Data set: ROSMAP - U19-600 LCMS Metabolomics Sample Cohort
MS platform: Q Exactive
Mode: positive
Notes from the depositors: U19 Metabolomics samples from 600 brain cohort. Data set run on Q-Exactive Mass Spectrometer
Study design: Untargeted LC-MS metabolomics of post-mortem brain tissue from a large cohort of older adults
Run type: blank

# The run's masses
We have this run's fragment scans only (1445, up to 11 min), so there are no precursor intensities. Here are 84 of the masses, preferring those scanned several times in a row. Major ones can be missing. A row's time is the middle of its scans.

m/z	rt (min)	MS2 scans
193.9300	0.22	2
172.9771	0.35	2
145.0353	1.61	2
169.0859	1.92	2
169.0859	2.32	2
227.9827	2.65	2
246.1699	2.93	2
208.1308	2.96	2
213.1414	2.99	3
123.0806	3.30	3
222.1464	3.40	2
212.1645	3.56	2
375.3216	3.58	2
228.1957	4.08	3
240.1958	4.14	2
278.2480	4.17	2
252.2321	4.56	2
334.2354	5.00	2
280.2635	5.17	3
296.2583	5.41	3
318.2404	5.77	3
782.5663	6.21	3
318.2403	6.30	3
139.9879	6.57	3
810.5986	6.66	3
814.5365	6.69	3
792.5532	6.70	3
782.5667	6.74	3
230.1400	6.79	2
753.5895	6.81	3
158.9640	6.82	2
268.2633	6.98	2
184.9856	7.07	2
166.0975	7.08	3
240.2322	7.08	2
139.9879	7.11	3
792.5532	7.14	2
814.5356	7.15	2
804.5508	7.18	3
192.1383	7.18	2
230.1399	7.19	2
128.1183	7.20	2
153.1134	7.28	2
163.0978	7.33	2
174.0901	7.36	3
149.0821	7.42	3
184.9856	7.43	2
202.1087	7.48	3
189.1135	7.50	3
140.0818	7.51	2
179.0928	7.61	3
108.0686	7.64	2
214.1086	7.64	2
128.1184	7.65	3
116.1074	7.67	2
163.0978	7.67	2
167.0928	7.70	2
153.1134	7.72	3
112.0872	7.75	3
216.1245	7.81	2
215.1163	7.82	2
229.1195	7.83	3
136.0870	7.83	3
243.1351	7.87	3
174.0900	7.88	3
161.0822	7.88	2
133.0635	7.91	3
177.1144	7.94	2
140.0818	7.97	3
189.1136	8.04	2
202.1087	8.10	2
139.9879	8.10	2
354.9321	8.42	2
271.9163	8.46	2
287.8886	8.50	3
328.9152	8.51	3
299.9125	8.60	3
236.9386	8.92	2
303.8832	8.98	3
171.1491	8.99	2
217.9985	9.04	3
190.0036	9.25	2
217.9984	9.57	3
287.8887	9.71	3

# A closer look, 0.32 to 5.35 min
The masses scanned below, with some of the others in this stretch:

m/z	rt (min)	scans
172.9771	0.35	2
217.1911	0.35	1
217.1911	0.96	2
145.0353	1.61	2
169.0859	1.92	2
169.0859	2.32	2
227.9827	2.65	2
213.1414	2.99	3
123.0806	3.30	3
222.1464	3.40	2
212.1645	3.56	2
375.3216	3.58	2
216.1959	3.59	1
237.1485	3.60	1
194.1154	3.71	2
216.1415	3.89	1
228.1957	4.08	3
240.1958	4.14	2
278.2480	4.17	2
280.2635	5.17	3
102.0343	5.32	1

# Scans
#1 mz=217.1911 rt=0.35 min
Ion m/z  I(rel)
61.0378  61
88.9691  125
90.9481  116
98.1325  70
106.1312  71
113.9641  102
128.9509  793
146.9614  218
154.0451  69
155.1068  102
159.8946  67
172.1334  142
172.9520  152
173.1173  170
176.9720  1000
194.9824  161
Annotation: Best ion formula, uncertain: C11H25N2O2+. Another ion of the same compound would help confirm this. Some main peaks are unassigned, so the spectrum may be mixed.

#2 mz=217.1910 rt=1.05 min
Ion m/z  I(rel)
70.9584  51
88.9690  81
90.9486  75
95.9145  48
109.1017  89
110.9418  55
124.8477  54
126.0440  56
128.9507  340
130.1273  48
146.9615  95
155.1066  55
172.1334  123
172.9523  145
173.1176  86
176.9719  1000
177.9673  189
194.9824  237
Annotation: Mass differences fit C2H7N to 172.1334. No confident formula. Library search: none.

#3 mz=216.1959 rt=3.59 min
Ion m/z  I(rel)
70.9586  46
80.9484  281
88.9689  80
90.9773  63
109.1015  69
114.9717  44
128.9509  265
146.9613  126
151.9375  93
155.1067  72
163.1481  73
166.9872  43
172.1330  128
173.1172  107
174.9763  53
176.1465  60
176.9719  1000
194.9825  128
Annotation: The ion is C12H26NO2+. A better scan would help confirm this. Some main peaks are unassigned, so the spectrum may be mixed.

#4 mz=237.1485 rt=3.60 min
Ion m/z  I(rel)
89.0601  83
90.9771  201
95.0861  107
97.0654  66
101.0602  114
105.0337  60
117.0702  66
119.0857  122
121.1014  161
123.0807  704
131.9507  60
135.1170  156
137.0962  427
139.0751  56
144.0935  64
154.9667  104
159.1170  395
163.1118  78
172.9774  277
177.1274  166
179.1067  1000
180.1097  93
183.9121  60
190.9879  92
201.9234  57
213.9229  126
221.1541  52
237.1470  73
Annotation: Ion C14H21O3+, likely [M+H]+ of C14H20O3; structure open.
Peak formulas, by exact mass:
- 95.0861: C7H11+
- 97.0654: C6H9O+
- 101.0602: C5H9O2+
- 105.0337: C7H5O+
- 117.0702: C9H9+
- 119.0857: C9H11+
- 121.1014: C9H13+
- 123.0807: C8H11O+
- 135.1170: C10H15+
- 137.0962: C9H13O+
- 139.0751: C8H11O2+ (loss of C6H10O)
- 159.1170: C12H15+ (loss of C2H6O3)
- 163.1118: C11H15O+ (loss of C3H6O2)
- 177.1274: C12H17O+ (loss of C2H4O2)
- 179.1067: C11H15O2+ (loss of C3H6O)
- 237.1470: precursor
Chance of each structure for C14H20O3 [M+H]+:
- CC(=O)C=C(C)C12OOC(C=C1C)CC2(C)C (47%)
- CC(=O)C=C(C)C12OC1(C)C1OC1CC2(C)C (12%)
- 4-[5-(4-oxopentan-2-yl)furan-2-yl]pentan-2-one, CC(=O)CC(C)c1ccc(C(C)CC(C)=O)o1 (10%)
- not listed (31%)

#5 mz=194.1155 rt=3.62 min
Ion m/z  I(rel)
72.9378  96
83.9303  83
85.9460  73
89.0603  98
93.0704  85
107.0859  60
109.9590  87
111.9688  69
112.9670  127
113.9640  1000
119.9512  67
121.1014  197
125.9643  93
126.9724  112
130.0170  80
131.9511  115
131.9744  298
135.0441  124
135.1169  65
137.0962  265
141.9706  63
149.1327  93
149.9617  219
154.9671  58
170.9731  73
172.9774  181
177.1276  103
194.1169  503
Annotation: Likely inorganic or metal-containing ion. A better scan would help confirm this.

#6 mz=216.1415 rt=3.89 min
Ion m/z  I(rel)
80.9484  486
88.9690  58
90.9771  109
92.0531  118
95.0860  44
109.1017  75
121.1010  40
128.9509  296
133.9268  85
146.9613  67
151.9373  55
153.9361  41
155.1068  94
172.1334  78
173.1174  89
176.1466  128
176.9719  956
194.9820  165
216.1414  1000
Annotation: No confident formula. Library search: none.

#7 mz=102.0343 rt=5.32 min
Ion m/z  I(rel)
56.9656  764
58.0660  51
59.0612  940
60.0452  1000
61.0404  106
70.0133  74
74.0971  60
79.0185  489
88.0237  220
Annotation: No confident formula. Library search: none.

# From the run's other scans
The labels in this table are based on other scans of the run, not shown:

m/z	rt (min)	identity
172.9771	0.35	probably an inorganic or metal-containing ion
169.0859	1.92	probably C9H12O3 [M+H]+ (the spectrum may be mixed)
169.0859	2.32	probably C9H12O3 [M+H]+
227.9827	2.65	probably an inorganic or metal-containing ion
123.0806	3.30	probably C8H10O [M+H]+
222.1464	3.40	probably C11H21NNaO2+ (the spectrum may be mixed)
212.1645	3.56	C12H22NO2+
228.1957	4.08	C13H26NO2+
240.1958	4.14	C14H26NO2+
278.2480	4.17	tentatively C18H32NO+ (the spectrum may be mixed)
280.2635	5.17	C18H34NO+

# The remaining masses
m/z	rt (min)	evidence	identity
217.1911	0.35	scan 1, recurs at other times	tentatively C11H25N2O2+ (the spectrum may be mixed) (perhaps background, or a peak's tail)
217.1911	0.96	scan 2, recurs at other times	not assigned (perhaps background, or a peak's tail)
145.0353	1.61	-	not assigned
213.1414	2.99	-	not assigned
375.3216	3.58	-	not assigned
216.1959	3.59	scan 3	probably C12H26NO2+ (the spectrum may be mixed)
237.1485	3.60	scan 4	probably C14H20O3 [M+H]+
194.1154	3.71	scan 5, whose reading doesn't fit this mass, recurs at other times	not assigned (perhaps background, or a peak's tail)
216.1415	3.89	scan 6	not assigned
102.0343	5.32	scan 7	not assigned